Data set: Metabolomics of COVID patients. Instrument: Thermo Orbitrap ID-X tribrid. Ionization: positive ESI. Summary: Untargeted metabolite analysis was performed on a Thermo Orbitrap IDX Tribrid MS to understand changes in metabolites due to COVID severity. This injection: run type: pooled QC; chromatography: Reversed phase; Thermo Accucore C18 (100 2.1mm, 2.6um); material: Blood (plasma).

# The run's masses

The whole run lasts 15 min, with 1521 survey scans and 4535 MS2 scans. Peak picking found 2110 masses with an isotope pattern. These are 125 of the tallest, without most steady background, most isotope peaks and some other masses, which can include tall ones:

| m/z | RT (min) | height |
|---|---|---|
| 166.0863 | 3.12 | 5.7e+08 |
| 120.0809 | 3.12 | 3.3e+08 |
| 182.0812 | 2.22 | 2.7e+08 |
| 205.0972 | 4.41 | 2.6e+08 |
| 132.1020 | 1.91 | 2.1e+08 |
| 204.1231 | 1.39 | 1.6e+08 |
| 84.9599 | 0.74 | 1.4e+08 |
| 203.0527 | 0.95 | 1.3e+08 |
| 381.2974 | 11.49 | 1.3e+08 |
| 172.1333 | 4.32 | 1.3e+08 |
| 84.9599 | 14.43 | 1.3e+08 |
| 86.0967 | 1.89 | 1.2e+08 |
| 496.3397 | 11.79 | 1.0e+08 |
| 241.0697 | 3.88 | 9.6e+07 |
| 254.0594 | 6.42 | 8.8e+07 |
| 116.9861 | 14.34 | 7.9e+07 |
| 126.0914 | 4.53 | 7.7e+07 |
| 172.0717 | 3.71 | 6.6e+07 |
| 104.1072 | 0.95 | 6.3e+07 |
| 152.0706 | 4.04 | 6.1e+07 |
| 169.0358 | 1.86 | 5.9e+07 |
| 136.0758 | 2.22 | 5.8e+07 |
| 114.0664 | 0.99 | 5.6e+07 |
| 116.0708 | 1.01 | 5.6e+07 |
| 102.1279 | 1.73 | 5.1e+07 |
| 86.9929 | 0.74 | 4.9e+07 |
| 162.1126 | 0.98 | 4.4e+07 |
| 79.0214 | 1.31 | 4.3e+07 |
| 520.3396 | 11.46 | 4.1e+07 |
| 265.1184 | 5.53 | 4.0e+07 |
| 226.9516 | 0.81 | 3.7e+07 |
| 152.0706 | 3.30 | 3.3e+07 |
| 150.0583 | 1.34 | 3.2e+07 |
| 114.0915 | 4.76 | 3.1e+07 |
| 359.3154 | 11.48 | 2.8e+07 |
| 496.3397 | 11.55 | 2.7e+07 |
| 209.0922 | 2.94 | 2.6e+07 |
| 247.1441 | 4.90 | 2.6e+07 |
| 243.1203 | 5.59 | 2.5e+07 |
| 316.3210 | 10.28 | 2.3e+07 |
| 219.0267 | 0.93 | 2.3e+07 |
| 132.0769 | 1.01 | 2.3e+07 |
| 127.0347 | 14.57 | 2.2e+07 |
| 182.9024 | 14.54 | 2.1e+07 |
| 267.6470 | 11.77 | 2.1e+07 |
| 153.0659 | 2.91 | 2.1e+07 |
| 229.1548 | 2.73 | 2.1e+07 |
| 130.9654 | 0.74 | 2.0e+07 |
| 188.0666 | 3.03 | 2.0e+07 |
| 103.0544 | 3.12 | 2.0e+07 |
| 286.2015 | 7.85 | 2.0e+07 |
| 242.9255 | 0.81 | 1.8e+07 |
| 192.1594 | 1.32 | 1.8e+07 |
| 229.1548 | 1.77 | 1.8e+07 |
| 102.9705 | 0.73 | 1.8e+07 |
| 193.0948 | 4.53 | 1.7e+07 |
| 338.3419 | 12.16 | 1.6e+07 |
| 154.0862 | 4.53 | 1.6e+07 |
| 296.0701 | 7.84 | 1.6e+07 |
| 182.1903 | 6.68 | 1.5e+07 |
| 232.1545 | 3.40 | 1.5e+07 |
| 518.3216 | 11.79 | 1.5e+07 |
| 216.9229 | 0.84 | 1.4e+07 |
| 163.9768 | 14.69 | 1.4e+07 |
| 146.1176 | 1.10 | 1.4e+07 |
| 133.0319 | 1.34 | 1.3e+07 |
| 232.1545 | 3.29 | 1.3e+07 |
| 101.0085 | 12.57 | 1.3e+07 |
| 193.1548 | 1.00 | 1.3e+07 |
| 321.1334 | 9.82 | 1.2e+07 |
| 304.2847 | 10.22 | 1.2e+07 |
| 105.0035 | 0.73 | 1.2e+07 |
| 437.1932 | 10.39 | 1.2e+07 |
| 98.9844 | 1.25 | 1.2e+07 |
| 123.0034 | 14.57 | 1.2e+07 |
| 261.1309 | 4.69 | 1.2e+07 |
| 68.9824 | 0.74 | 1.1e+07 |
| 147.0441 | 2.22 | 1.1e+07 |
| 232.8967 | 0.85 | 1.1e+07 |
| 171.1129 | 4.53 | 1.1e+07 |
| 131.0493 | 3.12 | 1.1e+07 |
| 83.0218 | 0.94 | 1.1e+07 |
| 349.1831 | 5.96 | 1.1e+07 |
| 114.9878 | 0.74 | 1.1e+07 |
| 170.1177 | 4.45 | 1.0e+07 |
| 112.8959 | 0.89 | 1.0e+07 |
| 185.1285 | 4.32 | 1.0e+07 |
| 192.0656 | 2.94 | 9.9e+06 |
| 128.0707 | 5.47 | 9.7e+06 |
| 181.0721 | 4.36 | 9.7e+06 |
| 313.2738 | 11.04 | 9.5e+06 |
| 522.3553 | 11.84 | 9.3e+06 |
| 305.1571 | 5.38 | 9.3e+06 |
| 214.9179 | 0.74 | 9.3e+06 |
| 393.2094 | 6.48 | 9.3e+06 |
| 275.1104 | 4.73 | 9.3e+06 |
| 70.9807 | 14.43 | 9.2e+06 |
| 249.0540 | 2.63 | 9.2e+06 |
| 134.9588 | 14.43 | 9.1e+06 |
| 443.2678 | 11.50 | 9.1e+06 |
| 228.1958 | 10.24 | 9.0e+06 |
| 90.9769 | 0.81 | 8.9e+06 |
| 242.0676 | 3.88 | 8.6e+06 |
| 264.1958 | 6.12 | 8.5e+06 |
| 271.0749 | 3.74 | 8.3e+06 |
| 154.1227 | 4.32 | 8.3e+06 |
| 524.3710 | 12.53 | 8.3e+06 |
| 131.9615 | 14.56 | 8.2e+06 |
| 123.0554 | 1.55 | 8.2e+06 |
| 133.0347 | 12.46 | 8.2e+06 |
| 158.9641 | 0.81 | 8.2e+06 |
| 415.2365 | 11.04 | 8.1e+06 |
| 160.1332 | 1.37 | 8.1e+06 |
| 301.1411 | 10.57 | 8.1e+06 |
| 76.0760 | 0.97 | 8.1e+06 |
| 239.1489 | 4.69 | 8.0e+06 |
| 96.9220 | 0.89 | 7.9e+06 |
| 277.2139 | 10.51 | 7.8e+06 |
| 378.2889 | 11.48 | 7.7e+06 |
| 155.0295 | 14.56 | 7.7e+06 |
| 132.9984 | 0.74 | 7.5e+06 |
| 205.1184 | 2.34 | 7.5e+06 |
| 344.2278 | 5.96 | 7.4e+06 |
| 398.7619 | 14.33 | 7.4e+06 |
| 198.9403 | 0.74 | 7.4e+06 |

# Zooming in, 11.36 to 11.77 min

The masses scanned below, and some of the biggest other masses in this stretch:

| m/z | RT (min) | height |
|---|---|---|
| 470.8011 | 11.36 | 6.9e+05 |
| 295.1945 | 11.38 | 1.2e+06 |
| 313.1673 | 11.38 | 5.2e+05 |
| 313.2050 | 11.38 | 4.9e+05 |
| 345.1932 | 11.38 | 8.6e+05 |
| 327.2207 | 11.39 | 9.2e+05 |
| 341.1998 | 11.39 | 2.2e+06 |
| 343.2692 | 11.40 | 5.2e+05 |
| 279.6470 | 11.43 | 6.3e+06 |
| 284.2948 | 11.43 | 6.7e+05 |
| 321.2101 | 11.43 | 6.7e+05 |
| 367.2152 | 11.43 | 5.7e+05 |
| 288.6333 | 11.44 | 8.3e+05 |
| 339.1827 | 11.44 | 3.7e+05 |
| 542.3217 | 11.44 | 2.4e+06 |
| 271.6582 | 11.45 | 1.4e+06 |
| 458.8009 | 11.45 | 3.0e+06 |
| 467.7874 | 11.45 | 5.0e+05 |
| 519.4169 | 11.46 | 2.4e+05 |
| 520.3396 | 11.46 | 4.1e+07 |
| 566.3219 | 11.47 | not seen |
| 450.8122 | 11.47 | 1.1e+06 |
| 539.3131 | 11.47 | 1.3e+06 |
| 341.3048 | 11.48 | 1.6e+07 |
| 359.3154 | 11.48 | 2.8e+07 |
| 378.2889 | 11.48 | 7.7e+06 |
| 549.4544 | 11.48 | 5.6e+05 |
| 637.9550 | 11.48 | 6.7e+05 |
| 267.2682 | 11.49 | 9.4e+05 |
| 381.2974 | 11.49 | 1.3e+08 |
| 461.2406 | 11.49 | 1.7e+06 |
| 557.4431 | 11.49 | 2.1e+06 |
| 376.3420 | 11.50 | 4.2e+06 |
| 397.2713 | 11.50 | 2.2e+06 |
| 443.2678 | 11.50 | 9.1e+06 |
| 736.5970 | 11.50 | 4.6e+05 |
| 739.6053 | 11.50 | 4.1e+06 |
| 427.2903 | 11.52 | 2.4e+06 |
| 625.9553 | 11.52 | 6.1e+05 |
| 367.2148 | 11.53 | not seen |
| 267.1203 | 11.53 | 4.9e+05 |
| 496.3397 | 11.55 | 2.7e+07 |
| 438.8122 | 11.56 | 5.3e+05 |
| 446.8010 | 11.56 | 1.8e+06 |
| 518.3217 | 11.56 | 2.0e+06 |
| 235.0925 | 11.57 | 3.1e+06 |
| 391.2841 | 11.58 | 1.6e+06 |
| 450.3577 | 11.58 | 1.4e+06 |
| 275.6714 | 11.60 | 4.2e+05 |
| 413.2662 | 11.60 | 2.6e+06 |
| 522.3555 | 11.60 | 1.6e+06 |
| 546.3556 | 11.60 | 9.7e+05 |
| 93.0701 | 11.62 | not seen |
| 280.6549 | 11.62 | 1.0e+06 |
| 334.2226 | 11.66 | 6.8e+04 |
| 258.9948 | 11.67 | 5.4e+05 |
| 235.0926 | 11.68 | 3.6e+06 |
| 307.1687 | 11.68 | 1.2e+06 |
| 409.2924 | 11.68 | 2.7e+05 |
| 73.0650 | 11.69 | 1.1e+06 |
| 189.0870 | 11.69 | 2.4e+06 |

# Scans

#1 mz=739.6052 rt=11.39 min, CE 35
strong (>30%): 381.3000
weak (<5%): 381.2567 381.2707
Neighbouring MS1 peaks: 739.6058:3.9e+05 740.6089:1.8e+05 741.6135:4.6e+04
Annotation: Ion formula probably C42H84NaO8+. This scan alone may not settle the call.
Fragment ions: 381.3000: C23H41O4+

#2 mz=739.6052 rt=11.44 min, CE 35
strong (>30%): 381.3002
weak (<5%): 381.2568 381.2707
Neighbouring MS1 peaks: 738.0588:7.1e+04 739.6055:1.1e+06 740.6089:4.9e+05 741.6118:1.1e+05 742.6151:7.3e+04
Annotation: Likely the lipid MG 18:0 (C21H42O4, [2M+Na]+). Another ion of the same compound would help confirm this.
Fragment ions: 381.3002: C23H41O4+

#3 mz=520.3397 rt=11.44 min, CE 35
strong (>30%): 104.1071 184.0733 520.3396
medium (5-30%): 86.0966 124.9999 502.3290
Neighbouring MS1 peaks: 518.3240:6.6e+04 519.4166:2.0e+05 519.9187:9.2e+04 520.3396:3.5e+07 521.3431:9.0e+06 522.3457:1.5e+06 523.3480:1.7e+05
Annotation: lysophosphatidylcholine; LPC 18:2; C26H50NO7P; [M+H]+.
Fragment ions: 520.3396: C26H51NO7P+ (precursor); 502.3290: C26H49NO6P+; 184.0733: C5H15NO4P+; 124.9999: C2H6O4P+; 104.1071: C5H14NO+; 86.0966: C5H12N+

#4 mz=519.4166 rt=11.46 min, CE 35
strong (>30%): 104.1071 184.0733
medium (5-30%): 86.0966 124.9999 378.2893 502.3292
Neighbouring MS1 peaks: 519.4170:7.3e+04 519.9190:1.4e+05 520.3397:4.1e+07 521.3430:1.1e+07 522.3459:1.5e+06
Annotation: Fragments with one fitting formula: 104.1071 C5H14NO+, 86.0966 C5H12N+. Often a marker: 104.1071 (choline); isomers are possible. The spectrum may be mixed.

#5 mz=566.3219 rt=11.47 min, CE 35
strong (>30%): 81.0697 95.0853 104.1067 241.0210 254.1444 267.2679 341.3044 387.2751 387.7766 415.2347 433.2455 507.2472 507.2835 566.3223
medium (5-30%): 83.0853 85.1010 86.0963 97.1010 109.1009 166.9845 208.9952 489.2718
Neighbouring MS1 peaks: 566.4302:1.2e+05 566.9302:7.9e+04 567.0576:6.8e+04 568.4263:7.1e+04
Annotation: Tentatively the lipid LPC 20:4 (C28H50NO7P, [M+Na]+). This scan alone may not settle the call.
Fragment ions: 566.3223: C28H50NNaO7P+ (precursor); 507.2835: C26H45NaO6P+; 507.2472: C25H41NaO7P+; 341.3044: C21H41O3+; 267.2679: C18H35O+; 109.1009: C8H13+; 104.1067: C5H14NO+; 97.1010: C7H13+; 95.0853: C7H11+; 86.0963: C5H12N+; 85.1010: C6H13+; 83.0853: C6H11+; 81.0697: C6H9+

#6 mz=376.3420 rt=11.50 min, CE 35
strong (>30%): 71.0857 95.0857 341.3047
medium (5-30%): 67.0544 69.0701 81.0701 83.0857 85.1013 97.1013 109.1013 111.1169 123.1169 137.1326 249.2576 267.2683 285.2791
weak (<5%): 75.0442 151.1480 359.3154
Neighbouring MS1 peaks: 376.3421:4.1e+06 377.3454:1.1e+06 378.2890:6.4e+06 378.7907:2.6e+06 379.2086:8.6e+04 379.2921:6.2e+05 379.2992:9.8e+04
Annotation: Appears at about the same time as scan 2, and together they fit one molecule, C21H42O4, as [2M+Na]+ there and [M+NH4]+ here. Lipid MG 18:0 (C21H42O4, [M+NH4]+), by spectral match. Branching and the place of the chain on the backbone are not determined. Compound class: monoacylglycerol.
Fragment ions: 341.3047: C21H41O3+; 285.2791: C18H37O2+; 267.2683: C18H35O+; 249.2576: C18H33+; 151.1480: C11H19+; 137.1326: C10H17+; 123.1169: C9H15+; 111.1169: C8H15+; 109.1013: C8H13+; 97.1013: C7H13+; 95.0857: C7H11+; 85.1013: C6H13+; 83.0857: C6H11+; 81.0701: C6H9+; 75.0442: C3H7O2+; 71.0857: C5H11+

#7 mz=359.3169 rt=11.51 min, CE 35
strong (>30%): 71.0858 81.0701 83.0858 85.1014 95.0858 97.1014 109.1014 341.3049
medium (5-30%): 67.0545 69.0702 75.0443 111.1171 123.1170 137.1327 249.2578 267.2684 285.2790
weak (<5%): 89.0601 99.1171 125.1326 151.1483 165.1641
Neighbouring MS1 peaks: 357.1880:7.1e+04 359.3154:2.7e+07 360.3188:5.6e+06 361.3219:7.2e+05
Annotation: Appears at about the same time as scan 2, and together they fit one molecule, C21H42O4, as [2M+Na]+ there and [M+H]+ here. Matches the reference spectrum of MG 18:0: C21H42O4, ion [M+H]+. Belongs to monoacylglycerol.
Fragment ions: 341.3049: C21H41O3+; 285.2790: C18H37O2+; 267.2684: C18H35O+; 249.2578: C18H33+; 165.1641: C12H21+; 151.1483: C11H19+; 137.1327: C10H17+; 125.1326: C9H17+; 123.1170: C9H15+; 111.1171: C8H15+; 109.1014: C8H13+; 99.1171: C7H15+; 97.1014: C7H13+; 95.0858: C7H11+; 85.1014: C6H13+; 83.0858: C6H11+; 81.0701: C6H9+; 75.0443: C3H7O2+; 71.0858: C5H11+; 69.0702: C5H9+; 67.0545: C5H7+

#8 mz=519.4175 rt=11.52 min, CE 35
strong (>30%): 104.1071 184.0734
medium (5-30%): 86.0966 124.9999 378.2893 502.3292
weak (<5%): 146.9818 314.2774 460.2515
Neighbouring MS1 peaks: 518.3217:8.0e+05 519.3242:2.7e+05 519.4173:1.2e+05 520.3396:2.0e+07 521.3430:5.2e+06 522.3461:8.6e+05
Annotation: Fragments with one fitting formula: 104.1071 C5H14NO+, 86.0966 C5H12N+. Often a marker: 104.1071 (choline); isomers are possible. The spectrum may be mixed.

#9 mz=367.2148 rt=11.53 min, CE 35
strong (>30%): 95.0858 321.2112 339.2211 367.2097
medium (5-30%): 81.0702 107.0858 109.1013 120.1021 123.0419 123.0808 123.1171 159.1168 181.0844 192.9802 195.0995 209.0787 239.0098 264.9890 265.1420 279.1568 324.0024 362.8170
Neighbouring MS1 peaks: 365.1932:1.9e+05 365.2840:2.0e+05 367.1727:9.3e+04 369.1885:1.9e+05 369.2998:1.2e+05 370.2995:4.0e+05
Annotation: Losses from the precursor: CO to 339.2211. Fragments with one fitting formula: 159.1168 C12H15+, 123.1171 C9H15+, 123.0808 C8H11O+, 120.1021 C5H14NO2+, 109.1013 C8H13+, 107.0858 C8H11+, 95.0858 C7H11+, 81.0702 C6H9+.

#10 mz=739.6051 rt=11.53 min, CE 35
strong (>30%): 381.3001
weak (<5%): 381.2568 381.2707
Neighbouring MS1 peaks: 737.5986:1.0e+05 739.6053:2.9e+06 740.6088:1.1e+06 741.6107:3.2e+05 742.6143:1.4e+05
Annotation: Likely the lipid MG 18:0 (C21H42O4, [2M+Na]+). Another ion of the same compound would help confirm this.
Fragment ions: 381.3001: C23H41O4+

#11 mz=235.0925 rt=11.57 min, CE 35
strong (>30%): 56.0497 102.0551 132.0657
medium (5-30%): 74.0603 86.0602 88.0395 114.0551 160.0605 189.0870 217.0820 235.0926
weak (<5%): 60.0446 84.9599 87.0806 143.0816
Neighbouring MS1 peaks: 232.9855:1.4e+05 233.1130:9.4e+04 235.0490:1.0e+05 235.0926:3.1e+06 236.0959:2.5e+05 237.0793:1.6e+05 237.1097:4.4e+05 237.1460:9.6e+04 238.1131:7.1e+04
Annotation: [M+H]+ of C8H14N2O6, probably Ethylenediaminetriacetic acid, O=C(O)CNCCN(CC(=O)O)CC(=O)O. Class: Carboxylic acids and derivatives.
Fragment ions: 235.0926: C8H15N2O6+ (precursor); 217.0820: C8H13N2O5+; 189.0870: C7H13N2O4+; 160.0605: C6H10NO4+; 132.0657: C5H10NO3+; 114.0551: C5H8NO2+; 102.0551: C4H8NO2+; 88.0395: C3H6NO2+; 86.0602: C4H8NO+; 74.0603: C3H8NO+; 56.0497: C3H6N+
Ranked candidates for C8H14N2O6 [M+H]+: Ethylenediaminetriacetic acid, O=C(O)CNCCN(CC(=O)O)CC(=O)O 71%; not listed 29%

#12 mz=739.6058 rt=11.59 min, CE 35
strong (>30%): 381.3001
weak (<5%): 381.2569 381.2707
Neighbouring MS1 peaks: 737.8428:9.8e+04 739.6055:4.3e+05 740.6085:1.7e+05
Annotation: Likely the lipid MG 18:0 (C21H42O4, [2M+Na]+). Another ion of the same compound would help confirm this.
Fragment ions: 381.3001: C23H41O4+

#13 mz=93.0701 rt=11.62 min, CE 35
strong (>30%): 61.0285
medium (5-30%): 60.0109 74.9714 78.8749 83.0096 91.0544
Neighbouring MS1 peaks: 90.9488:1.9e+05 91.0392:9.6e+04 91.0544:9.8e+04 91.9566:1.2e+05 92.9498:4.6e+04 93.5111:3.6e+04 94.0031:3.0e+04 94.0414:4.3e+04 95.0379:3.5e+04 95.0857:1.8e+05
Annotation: Fragments with one fitting formula: 91.0544 C7H7+.

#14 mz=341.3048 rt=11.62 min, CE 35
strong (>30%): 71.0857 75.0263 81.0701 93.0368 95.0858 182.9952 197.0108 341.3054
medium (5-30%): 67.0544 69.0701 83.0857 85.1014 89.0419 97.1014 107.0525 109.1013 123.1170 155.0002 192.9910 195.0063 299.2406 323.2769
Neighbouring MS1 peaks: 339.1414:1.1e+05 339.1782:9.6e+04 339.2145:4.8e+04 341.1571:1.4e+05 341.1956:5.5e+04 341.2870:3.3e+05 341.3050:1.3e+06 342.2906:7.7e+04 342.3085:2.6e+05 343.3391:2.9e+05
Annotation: Appears at about the same time as scan 2, and together they fit one molecule, C21H42O4, as [2M+Na]+ there and [M+H-H2O]+ here. That would make the ion C21H41O3+.

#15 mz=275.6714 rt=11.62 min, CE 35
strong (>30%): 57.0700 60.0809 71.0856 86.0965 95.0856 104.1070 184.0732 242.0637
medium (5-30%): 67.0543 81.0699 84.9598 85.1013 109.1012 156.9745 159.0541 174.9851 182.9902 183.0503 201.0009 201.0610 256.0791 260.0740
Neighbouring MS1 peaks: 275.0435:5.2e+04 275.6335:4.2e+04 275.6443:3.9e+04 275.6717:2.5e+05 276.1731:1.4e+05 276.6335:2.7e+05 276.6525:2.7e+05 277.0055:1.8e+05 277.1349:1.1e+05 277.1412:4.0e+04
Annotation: Fragments with one fitting formula: 71.0856 C5H11+, 67.0543 C5H7+, 60.0809 C3H10N+, 57.0700 C4H9+. The spectrum may be mixed.

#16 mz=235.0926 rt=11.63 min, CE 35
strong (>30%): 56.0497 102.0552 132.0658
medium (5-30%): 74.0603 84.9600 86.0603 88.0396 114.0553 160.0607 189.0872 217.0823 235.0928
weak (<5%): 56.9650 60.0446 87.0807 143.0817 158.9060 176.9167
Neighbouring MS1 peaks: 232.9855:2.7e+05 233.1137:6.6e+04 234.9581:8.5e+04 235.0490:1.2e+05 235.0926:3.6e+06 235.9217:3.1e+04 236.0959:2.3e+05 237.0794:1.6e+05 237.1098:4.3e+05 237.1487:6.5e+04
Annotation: [M+H]+ of C8H14N2O6, probably Ethylenediaminetriacetic acid, O=C(O)CNCCN(CC(=O)O)CC(=O)O. Class: Carboxylic acids and derivatives.
Fragment ions: 235.0928: C8H15N2O6+ (precursor); 217.0823: C8H13N2O5+; 189.0872: C7H13N2O4+; 160.0607: C6H10NO4+; 132.0658: C5H10NO3+; 114.0553: C5H8NO2+; 102.0552: C4H8NO2+; 88.0396: C3H6NO2+; 86.0603: C4H8NO+; 74.0603: C3H8NO+; 56.0497: C3H6N+
Ranked candidates for C8H14N2O6 [M+H]+: Ethylenediaminetriacetic acid, O=C(O)CNCCN(CC(=O)O)CC(=O)O 70%; not listed 30%

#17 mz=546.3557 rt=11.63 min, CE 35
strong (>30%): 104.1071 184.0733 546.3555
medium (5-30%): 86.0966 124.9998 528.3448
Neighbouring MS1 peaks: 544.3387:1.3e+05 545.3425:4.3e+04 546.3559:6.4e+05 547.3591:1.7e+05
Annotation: lysophosphatidylcholine; LPC 20:3; C28H52NO7P; [M+H]+.
Fragment ions: 546.3555: C28H53NO7P+ (precursor); 528.3448: C28H51NO6P+; 184.0733: C5H15NO4P+; 124.9998: C2H6O4P+; 104.1071: C5H14NO+; 86.0966: C5H12N+

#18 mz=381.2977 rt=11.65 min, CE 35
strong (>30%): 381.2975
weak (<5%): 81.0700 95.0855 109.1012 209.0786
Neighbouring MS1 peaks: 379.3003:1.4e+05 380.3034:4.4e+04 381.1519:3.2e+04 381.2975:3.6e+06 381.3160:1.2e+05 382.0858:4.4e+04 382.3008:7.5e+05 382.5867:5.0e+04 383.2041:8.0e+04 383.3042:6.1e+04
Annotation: This mass peaks at the same time as that of scan 2, and the two masses fit one molecule, C21H42O4, as [2M+Na]+ there and [M+Na]+ here. Likely the lipid MG 18:0 (C21H42O4, [M+Na]+). Another ion of the same compound would help confirm this.
Fragment ions: 381.2975: C21H42NaO4+ (precursor); 109.1012: C8H13+; 95.0855: C7H11+; 81.0700: C6H9+

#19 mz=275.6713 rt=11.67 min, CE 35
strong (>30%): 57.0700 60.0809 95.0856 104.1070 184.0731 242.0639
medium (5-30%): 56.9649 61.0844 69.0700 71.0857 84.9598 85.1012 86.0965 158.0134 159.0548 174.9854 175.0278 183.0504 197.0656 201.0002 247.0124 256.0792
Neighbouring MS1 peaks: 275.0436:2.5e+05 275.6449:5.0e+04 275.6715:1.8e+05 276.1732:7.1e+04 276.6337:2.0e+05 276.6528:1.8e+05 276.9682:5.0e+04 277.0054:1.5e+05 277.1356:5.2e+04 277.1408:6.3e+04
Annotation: Reads as multiply charged ion. Another ion of the same compound would help confirm this. The spectrum may be mixed.

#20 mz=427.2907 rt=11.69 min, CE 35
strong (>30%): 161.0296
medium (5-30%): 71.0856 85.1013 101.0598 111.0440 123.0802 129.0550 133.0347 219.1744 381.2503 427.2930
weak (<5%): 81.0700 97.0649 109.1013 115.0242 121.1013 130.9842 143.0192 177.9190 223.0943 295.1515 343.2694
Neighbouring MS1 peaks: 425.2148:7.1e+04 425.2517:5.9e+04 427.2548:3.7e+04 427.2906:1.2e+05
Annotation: Fragments with one fitting formula: 129.0550 C6H9O3+, 123.0802 C8H11O+, 111.0440 C6H7O2+, 101.0598 C5H9O2+, 85.1013 C6H13+, 71.0856 C5H11+.

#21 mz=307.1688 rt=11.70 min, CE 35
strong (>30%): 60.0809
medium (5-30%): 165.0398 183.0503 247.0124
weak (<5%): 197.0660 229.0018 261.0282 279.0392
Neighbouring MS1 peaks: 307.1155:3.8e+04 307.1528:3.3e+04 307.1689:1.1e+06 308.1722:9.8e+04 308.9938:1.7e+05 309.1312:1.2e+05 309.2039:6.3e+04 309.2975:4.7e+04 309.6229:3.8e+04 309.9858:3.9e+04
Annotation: Formula candidates: C13H27N2O4S+ 0.20. Fragments with one fitting formula: 60.0809 C3H10N+.

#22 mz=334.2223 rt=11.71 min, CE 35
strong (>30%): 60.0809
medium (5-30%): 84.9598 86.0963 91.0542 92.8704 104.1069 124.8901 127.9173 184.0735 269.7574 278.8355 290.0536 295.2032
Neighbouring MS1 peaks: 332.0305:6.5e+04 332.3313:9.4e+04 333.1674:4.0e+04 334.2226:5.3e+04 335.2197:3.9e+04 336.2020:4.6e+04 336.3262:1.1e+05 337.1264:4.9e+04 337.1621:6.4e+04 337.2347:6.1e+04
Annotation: Formula candidates: C16H32NO6+ 0.39. Fragments with one fitting formula: 104.1069 C5H14NO+, 91.0542 C7H7+, 86.0963 C5H12N+, 60.0809 C3H10N+.

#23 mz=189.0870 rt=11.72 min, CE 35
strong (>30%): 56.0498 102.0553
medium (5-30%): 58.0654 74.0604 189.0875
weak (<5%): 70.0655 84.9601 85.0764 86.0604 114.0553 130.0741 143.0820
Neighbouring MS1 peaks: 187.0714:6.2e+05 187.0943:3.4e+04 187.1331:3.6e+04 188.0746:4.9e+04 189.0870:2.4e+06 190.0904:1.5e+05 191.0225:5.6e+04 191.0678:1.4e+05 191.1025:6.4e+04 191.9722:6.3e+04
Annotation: [M+H]+ of C7H12N2O4; best candidate, uncertain: 2-[3-(carboxymethyl)imidazolidin-1-yl]acetic acid, O=C(O)CN1CCN(CC(=O)O)C1. Class: Carboxylic acids and derivatives.
Fragment ions: 189.0875: C7H13N2O4+ (precursor); 102.0553: C4H8NO2+; 74.0604: C3H8NO+; 58.0654: C3H8N+; 56.0498: C3H6N+
Ranked candidates for C7H12N2O4 [M+H]+: 2-[3-(carboxymethyl)imidazolidin-1-yl]acetic acid, O=C(O)CN1CCN(CC(=O)O)C1 62%; not listed 38%

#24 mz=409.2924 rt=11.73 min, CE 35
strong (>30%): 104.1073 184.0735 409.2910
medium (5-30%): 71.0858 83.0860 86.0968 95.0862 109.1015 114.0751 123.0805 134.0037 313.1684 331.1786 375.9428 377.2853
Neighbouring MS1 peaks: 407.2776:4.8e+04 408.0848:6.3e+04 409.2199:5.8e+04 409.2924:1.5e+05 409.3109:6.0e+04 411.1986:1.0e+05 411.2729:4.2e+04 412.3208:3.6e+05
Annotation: Fragments with one fitting formula: 123.0805 C8H11O+, 109.1015 C8H13+, 104.1073 C5H14NO+, 86.0968 C5H12N+, 83.0860 C6H11+, 71.0858 C5H11+. Often a marker: 104.1073 (choline); isomers are possible.

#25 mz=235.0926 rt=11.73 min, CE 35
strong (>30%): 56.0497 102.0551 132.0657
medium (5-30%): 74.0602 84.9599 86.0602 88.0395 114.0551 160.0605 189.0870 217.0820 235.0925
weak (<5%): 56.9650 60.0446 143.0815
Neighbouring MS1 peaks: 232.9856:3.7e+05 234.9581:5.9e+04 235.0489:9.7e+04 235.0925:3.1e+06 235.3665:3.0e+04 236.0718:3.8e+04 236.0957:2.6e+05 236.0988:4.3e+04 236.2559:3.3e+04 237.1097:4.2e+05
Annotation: [M+H]+ of C8H14N2O6, probably Ethylenediaminetriacetic acid, O=C(O)CNCCN(CC(=O)O)CC(=O)O. Class: Carboxylic acids and derivatives.
Fragment ions: 235.0925: C8H15N2O6+ (precursor); 217.0820: C8H13N2O5+; 189.0870: C7H13N2O4+; 160.0605: C6H10NO4+; 132.0657: C5H10NO3+; 114.0551: C5H8NO2+; 102.0551: C4H8NO2+; 88.0395: C3H6NO2+; 86.0602: C4H8NO+; 74.0602: C3H8NO+; 56.0497: C3H6N+
Ranked candidates for C8H14N2O6 [M+H]+: Ethylenediaminetriacetic acid, O=C(O)CNCCN(CC(=O)O)CC(=O)O 71%; not listed 29%

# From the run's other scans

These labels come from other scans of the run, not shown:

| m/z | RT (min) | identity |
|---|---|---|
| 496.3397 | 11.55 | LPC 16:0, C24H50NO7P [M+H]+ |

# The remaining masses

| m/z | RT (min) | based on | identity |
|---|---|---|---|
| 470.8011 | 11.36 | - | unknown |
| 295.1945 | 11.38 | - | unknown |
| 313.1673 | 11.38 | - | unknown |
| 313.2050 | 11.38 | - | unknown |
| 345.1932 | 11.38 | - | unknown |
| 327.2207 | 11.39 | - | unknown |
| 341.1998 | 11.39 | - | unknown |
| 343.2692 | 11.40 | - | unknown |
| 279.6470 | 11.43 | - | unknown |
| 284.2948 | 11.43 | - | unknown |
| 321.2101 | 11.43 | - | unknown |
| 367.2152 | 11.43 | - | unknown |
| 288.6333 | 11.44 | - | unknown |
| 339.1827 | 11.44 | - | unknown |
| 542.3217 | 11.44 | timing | probably [M+Na]+ of the molecule that gives 520.3396 (LPC 18:2) |
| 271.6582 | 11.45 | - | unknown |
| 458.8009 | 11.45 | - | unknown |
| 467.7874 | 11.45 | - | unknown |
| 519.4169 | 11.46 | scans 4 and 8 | unknown |
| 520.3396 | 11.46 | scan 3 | LPC 18:2, C26H50NO7P [M+H]+ |
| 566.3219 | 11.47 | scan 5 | tentatively LPC 20:4, C28H50NO7P [M+Na]+ (not in the survey scan, so doubtful) |
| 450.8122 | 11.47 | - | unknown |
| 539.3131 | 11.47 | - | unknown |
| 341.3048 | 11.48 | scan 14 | tentatively C21H41O3+ (the spectrum may be mixed) |
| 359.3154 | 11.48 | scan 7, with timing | probably [M+H]+ of the molecule that gives 381.2974 (likely MG 18:0) |
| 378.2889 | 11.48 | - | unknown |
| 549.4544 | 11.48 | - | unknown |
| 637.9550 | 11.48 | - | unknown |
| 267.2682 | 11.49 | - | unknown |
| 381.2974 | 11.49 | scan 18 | likely MG 18:0, C21H42O4 [M+Na]+ |
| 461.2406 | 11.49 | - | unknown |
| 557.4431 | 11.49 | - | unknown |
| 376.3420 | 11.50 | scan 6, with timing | probably [M+NH4]+ of the molecule that gives 381.2974 (likely MG 18:0) |
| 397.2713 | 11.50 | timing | probably [M+K]+ of the molecule that gives 381.2974 (likely MG 18:0) |
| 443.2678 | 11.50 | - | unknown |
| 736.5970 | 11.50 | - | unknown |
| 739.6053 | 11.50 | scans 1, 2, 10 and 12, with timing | probably [2M+Na]+ of the molecule that gives 381.2974 (likely MG 18:0) |
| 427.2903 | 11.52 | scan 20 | unknown |
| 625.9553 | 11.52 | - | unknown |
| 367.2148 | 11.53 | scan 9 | unknown |
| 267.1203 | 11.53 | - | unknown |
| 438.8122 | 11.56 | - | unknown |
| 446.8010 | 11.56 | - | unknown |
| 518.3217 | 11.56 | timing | probably [M+Na]+ of the molecule that gives 496.3397 (LPC 16:0) |
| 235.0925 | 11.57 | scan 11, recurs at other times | likely Ethylenediaminetriacetic acid, C8H14N2O6 [M+H]+ (perhaps background, or a peak's tail) |
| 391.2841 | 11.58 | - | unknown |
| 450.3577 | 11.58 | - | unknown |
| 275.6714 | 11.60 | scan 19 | probably a multiply charged ion |
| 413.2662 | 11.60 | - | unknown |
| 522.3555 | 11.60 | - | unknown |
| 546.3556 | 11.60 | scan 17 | LPC 20:3, C28H52NO7P [M+H]+ |
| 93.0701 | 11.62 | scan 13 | unknown |
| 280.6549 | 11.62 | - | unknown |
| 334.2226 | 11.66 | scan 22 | unknown |
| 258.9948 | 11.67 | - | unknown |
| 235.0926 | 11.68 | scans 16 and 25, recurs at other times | likely Ethylenediaminetriacetic acid, C8H14N2O6 [M+H]+ (perhaps background, or a peak's tail) |
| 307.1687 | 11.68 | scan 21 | unknown |
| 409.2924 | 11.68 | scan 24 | unknown |
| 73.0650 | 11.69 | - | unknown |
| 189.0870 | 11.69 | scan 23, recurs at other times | tentatively 2-[3-(carboxymethyl)imidazolidin-1-yl]acetic acid, C7H12N2O4 [M+H]+ (perhaps background, or a peak's tail) |

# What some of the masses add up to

- At 11.46 min, 2 masses probably come from one molecule, LPC 18:2 (C26H50NO7P): 520.3396 [M+H]+ and 542.3217 [M+Na]+.
- At 11.49 min, 5 masses probably come from one molecule, likely MG 18:0 (C21H42O4): 381.2974 [M+Na]+, 359.3154 [M+H]+, 376.3420 [M+NH4]+, 397.2713 [M+K]+ and 739.6053 [2M+Na]+.
- At 11.55 min, 2 masses probably come from one molecule, LPC 16:0 (C24H50NO7P): 496.3397 [M+H]+ and 518.3217 [M+Na]+.